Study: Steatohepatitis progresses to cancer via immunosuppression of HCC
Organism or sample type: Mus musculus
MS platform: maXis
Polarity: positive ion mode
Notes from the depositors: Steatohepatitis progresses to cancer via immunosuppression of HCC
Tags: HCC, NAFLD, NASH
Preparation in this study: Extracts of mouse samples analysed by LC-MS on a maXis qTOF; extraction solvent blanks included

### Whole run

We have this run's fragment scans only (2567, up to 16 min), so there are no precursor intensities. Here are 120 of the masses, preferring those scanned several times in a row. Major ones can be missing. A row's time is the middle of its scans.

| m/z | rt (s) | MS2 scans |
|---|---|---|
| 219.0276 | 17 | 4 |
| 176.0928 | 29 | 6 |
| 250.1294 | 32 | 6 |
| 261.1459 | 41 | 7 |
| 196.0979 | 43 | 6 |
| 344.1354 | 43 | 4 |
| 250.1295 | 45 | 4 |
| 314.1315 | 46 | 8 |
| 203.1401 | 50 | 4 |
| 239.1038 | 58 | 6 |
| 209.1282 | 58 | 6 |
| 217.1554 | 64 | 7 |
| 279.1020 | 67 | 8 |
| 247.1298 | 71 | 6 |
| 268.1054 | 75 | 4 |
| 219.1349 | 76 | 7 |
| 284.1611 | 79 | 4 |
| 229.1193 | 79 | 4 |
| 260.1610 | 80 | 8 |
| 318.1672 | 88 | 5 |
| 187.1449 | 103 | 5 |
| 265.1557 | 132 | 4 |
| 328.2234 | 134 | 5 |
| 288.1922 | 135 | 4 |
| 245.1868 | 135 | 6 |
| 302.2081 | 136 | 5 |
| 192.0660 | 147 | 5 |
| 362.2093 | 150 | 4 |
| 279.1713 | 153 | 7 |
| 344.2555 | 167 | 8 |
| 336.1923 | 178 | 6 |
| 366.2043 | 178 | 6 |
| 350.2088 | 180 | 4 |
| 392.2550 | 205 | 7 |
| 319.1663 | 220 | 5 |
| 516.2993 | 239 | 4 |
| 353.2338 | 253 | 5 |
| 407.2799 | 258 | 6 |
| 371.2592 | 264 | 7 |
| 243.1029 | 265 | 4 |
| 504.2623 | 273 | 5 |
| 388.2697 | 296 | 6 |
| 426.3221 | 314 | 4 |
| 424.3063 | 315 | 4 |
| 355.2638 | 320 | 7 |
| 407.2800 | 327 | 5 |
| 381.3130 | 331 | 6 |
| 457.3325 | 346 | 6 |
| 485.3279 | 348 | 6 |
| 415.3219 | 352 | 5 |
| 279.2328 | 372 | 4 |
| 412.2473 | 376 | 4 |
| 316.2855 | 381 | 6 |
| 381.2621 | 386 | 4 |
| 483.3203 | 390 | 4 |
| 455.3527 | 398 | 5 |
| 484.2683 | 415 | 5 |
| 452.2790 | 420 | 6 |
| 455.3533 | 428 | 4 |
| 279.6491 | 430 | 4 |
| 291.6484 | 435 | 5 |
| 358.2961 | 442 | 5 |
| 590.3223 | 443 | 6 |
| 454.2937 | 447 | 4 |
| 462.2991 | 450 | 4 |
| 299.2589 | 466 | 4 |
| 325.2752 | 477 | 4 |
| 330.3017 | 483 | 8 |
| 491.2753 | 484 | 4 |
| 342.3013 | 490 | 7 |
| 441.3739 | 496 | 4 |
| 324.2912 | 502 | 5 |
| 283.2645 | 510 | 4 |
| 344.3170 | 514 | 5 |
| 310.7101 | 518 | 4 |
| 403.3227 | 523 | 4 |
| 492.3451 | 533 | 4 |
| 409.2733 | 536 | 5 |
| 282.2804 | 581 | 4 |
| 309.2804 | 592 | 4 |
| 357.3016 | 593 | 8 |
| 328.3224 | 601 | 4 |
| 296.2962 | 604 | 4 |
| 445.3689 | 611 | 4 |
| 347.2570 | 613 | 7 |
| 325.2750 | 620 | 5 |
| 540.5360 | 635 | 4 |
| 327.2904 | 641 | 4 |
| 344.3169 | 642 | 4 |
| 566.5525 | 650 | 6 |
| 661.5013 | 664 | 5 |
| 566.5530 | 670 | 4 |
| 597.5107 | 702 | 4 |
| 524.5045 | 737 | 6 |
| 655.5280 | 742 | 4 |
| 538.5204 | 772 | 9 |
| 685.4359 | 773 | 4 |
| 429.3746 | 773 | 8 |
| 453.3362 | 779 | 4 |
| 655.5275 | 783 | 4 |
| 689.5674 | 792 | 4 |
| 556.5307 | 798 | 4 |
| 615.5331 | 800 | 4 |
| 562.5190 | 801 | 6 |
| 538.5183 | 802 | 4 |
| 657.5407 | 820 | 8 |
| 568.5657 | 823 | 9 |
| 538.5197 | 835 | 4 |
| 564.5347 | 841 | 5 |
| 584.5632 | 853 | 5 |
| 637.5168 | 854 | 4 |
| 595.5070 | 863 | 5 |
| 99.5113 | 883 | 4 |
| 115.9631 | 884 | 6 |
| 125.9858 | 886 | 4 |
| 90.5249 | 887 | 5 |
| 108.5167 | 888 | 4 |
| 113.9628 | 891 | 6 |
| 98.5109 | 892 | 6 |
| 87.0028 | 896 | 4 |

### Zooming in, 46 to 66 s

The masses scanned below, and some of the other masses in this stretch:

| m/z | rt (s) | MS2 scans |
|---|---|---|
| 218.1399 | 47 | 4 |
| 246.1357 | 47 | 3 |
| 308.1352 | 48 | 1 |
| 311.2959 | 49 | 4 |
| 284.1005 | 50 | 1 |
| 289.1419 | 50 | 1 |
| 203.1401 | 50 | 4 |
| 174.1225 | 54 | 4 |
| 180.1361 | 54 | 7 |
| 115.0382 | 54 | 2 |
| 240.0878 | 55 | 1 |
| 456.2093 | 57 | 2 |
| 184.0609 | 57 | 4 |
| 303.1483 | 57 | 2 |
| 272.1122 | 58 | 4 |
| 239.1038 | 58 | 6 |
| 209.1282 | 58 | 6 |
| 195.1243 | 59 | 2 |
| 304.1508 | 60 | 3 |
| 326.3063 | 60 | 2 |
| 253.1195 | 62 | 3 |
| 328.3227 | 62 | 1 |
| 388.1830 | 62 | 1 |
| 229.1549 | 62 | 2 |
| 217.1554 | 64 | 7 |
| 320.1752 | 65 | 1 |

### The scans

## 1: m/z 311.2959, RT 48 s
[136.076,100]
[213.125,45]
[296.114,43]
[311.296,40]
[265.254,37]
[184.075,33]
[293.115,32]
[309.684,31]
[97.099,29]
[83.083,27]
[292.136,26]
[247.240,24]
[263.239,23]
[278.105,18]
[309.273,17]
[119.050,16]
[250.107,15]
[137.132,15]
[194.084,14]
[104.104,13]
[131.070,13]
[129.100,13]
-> Mass differences fit C2H6O to 265.254. Fragments with one fitting formula: 137.132 C10H17+. Formula: undetermined. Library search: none.

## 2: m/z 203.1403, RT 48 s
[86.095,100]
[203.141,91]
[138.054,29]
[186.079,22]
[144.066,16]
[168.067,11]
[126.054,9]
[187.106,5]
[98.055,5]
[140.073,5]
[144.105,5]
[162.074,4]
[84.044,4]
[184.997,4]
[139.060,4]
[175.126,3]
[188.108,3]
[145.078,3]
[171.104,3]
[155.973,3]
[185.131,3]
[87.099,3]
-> Mass differences fit C3H9N to 144.066. Fragments with one fitting formula: 144.066 C6H10NO3+. Formula: undetermined. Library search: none.

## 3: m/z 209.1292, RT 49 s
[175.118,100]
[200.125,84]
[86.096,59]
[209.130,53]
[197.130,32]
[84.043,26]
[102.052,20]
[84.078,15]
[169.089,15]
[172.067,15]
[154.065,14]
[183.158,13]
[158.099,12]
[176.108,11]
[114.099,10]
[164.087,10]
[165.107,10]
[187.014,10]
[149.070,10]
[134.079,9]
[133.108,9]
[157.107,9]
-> Ion formula probably C11H17N2O2+. This spectrum alone may not be enough to confirm it. Some main peaks are unassigned, so the spectrum may be mixed.

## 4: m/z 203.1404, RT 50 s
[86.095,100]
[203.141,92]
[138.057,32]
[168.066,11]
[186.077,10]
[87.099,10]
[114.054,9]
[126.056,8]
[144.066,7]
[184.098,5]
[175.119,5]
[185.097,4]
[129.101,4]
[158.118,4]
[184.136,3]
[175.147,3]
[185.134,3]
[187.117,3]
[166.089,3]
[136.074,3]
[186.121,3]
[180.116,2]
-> C9H19N2O3+; most likely C9H18N2O3 as [M+H]+. No structure assigned. (p = 0.82).
Annotated peaks: 86.095 = C5H12N+ | 114.054 = C5H8NO2+ (C4H11NO lost) | 126.056 = C6H8NO2+ | 144.066 = C6H10NO3+ (C3H9N lost) | 203.141 = C9H19N2O3+ precursor

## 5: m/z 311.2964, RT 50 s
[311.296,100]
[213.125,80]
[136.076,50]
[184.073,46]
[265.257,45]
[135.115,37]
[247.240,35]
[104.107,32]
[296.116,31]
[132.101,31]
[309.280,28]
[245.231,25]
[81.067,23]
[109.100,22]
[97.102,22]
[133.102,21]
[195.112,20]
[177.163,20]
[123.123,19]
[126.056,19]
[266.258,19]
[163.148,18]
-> Fragments with one fitting formula: 104.107 C5H14NO+, 97.102 C7H13+. Possible markers: 104.107 (choline). Formula: undetermined. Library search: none.

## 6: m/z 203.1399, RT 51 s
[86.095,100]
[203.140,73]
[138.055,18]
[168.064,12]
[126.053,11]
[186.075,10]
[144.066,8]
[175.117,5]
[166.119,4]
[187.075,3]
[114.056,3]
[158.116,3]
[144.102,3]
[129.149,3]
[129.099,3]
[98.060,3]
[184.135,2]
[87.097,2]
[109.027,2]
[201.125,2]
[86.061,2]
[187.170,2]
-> C9H19N2O3+; most likely C9H18N2O3 as [M+H]+. No structure assigned. (p = 0.83).
Annotated peaks: 86.095 = C5H12N+ | 144.066 = C6H10NO3+ (C3H9N lost) | 203.140 = C9H19N2O3+ precursor

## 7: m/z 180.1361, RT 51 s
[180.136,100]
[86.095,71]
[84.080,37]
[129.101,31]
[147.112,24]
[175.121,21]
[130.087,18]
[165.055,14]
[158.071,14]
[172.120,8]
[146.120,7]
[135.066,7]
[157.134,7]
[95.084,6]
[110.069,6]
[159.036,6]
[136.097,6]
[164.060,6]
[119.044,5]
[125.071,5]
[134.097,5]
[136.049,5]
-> Fragments with one fitting formula: 134.097 C9H12N+, 84.080 C5H10N+. Possible markers: 84.080 (lysine or pipecolate immonium). Formula: undetermined. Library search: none.

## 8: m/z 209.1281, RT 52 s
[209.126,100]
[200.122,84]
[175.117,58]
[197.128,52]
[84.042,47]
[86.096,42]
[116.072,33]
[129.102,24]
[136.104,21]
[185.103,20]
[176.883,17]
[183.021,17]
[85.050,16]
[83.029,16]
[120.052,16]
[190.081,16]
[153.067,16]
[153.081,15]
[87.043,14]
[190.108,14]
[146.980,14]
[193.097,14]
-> Fragments with one fitting formula: 116.072 C5H10NO2+, 87.043 C4H7O2+, 86.096 C5H12N+. Possible markers: 86.096 (leucine or isoleucine immonium). Formula: undetermined. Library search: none.

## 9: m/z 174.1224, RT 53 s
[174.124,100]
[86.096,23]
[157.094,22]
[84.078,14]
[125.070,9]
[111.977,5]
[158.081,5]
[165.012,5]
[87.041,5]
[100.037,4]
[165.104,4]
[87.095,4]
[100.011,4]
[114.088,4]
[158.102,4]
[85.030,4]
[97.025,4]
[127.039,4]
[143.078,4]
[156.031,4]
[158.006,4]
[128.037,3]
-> Mass differences fit CH5N to 143.078. Fragments with one fitting formula: 86.096 C5H12N+. Possible markers: 86.096 (leucine or isoleucine immonium). Formula: undetermined. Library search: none.

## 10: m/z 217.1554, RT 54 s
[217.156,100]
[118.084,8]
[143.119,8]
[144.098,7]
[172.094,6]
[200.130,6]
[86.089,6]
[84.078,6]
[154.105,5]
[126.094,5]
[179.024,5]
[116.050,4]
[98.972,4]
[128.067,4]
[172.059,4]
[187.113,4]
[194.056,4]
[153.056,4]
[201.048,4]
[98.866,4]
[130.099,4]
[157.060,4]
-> Ion formula probably C10H21N2O3+. This scan alone may not settle the call.

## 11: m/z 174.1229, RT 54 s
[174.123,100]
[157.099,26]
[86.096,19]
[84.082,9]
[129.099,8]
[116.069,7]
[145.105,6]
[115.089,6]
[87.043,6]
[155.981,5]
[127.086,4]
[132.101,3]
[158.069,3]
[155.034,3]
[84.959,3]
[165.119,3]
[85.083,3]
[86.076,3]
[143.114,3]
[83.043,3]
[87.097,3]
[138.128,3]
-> Ion formula probably C7H16N3O2+. This scan alone may not settle the call.

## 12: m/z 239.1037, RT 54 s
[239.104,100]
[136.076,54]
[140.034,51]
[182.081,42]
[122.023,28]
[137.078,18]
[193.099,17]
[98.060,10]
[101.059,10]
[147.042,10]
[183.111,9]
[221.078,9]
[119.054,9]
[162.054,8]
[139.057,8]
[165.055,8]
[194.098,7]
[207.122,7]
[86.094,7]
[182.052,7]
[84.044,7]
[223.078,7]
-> [M+H]+ of C11H14N2O4; a weak lead is Gly-Tyr, NCC(=O)NC(Cc1ccc(O)cc1)C(=O)O or something close to it. (p = 0.58).
Annotated peaks: 84.044 = C4H6NO+ | 98.060 = C5H8NO+ | 101.059 = C5H9O2+ | 122.023 = C6H4NO2+ | 136.076 = C8H10NO+ | 140.034 = C6H6NO3+ (C5H9NO lost) | 162.054 = C9H8NO2+ (C2H7NO2 lost) | 165.055 = C9H9O3+ (C2H6N2O lost) | 182.081 = C9H12NO3+ (C2H3NO lost) | 239.104 = C11H15N2O4+ precursor

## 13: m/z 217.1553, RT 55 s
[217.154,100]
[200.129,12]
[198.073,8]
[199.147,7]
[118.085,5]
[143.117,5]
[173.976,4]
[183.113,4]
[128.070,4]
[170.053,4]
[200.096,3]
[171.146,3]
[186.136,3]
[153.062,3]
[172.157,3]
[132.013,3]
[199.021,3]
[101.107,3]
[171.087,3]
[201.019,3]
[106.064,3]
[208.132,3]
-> C10H21N2O3+; most likely C10H20N2O3 as [M+H]+. No structure assigned.

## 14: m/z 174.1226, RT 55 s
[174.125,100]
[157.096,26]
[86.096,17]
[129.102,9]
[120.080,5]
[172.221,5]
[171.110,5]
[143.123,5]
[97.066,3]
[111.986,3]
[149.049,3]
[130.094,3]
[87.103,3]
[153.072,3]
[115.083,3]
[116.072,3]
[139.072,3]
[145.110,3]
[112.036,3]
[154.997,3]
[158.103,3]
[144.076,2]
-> C7H16N3O2+; most likely C7H15N3O2 as [M+H]+. No structure assigned. This scan alone may not settle the call. (p = 0.71).
Annotated peaks: 86.096 = C5H12N+ (C2H4N2O2 lost) | 97.066 = C6H9O+ (CH7N3O lost) | 116.072 = C5H10NO2+ (C2H6N2 lost) | 129.102 = C6H13N2O+ (CH3NO lost) | 144.076 = C5H10N3O2+ (C2H6 lost) | 157.096 = C7H13N2O2+ (NH3 lost) | 174.125 = C7H16N3O2+ precursor
Chance of each structure for C7H15N3O2 [M+H]+: 3-(carbamoylamino)-N-propylpropanamide, CCCNC(=O)CCNC(N)=O (0.06) | 6-(carbamoylamino)hexanamide, NC(=O)CCCCCNC(N)=O (0.05) | N-[4-(carbamoylamino)butyl]acetamide, CC(=O)NCCCCNC(N)=O (in silico) (0.03) | none of these (0.86)

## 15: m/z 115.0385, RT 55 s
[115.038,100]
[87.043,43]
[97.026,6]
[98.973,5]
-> Ion formula C5H7O3+; adduct and structure open. This scan alone may not settle the call.

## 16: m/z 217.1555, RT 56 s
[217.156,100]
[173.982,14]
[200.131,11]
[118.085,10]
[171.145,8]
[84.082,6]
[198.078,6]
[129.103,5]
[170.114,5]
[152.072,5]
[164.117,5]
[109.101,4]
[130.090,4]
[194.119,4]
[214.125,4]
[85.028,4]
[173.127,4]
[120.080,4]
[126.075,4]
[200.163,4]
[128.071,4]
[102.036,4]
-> Ion formula probably C10H21N2O3+. This scan alone may not settle the call.

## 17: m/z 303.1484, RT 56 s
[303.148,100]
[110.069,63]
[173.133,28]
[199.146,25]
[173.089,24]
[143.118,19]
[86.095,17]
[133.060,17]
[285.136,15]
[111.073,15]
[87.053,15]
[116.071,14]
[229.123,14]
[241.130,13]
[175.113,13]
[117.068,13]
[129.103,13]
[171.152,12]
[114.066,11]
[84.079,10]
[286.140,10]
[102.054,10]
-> Mass differences fit H2O to 285.136. Fragments with one fitting formula: 173.133 C13H17+, 129.103 C6H13N2O+, 116.071 C5H10NO2+, 102.054 C4H8NO2+. Formula: undetermined. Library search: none.

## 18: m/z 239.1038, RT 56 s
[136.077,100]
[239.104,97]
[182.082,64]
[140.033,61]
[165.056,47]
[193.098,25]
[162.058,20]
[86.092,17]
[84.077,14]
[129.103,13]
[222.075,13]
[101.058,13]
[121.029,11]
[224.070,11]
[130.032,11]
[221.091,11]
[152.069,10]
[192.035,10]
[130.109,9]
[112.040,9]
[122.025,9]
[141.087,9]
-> Ion formula C11H15N2O4+; adduct and structure open. (p = 1.00). Likely class: Carboxylic acids and derivatives.
Annotated peaks: 112.040 = C5H6NO2+ | 121.029 = C7H5O2+ | 140.033 = C6H6NO3+ (C5H9NO lost) | 152.069 = C8H10NO2+ (C3H5NO2 lost) | 165.056 = C9H9O3+ (C2H6N2O lost) | 182.082 = C9H12NO3+ (C2H3NO lost) | 193.098 = C10H13N2O2+ (CH2O2 lost) | 221.091 = C11H13N2O3+ (H2O lost) | 222.075 = C11H12NO4+ (NH3 lost) | 239.104 = C11H15N2O4+ precursor

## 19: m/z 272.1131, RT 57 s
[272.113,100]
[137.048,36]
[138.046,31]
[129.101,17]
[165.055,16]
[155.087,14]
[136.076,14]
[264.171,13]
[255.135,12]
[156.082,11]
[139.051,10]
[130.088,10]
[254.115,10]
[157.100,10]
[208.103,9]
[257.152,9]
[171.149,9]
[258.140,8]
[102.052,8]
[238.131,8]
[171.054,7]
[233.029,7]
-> Fragments with one fitting formula: 155.087 C12H11+, 136.076 C8H10NO+. Possible markers: 136.076 (tyrosine immonium). Formula: undetermined. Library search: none.

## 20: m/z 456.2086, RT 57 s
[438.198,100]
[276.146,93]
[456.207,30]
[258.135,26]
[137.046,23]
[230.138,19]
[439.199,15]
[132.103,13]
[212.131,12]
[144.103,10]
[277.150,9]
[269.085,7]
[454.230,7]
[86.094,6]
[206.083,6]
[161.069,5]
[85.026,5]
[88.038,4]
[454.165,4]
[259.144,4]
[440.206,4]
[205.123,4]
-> C18H34NO12+; most likely C18H33NO12 as [M+H]+. No structure assigned. (p = 0.94).
Annotated peaks: 88.038 = C3H6NO2+ | 132.103 = C6H14NO2+ | 144.103 = C7H14NO2+ | 230.138 = C11H20NO4+ | 258.135 = C12H20NO5+ | 269.085 = C9H17O9+ | 276.146 = C12H22NO6+ | 438.198 = C18H32NO11+ (H2O lost) | 456.207 = C18H34NO12+ precursor

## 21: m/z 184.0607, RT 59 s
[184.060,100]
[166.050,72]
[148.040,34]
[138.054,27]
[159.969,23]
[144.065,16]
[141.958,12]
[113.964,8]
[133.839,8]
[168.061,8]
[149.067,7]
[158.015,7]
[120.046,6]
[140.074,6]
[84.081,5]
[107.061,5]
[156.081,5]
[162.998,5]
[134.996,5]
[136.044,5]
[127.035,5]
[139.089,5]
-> C8H10NO4+; most likely C8H9NO4 as [M+H]+. No structure assigned. (p = 0.95).
Annotated peaks: 84.081 = C5H10N+ (C3O4 lost) | 138.054 = C7H8NO2+ (CH2O2 lost) | 148.040 = C8H6NO2+ (2 H2O lost) | 166.050 = C8H8NO3+ (H2O lost) | 184.060 = C8H10NO4+ precursor

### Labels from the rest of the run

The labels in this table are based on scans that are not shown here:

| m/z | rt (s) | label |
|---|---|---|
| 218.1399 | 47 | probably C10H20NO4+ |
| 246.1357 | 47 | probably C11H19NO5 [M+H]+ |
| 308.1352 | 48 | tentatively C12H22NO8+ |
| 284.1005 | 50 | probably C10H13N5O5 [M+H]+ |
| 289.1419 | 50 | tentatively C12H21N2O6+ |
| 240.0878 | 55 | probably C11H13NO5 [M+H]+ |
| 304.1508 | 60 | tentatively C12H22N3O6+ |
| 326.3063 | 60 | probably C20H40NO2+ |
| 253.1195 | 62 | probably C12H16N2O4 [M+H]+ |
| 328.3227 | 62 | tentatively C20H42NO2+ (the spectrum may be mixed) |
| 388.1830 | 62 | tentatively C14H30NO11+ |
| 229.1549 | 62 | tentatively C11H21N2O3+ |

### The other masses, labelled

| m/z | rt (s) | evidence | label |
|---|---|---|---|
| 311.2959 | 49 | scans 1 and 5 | not assigned |
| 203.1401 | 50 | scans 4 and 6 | probably C9H18N2O3 [M+H]+ |
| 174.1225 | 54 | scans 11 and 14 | probably C7H15N3O2 [M+H]+ |
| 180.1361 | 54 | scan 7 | not assigned |
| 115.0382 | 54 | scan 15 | probably C5H7O3+ |
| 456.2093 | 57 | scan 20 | probably C18H33NO12 [M+H]+ |
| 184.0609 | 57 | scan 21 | probably C8H9NO4 [M+H]+ |
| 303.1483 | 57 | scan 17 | not assigned |
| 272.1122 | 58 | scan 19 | not assigned |
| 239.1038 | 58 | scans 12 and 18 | tentatively Gly-Tyr or an isomer, C11H14N2O4 [M+H]+ |
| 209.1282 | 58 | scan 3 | tentatively C11H17N2O2+ (the spectrum may be mixed) |
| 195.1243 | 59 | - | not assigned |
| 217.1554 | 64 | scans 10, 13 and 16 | probably C10H20N2O3 [M+H]+ |
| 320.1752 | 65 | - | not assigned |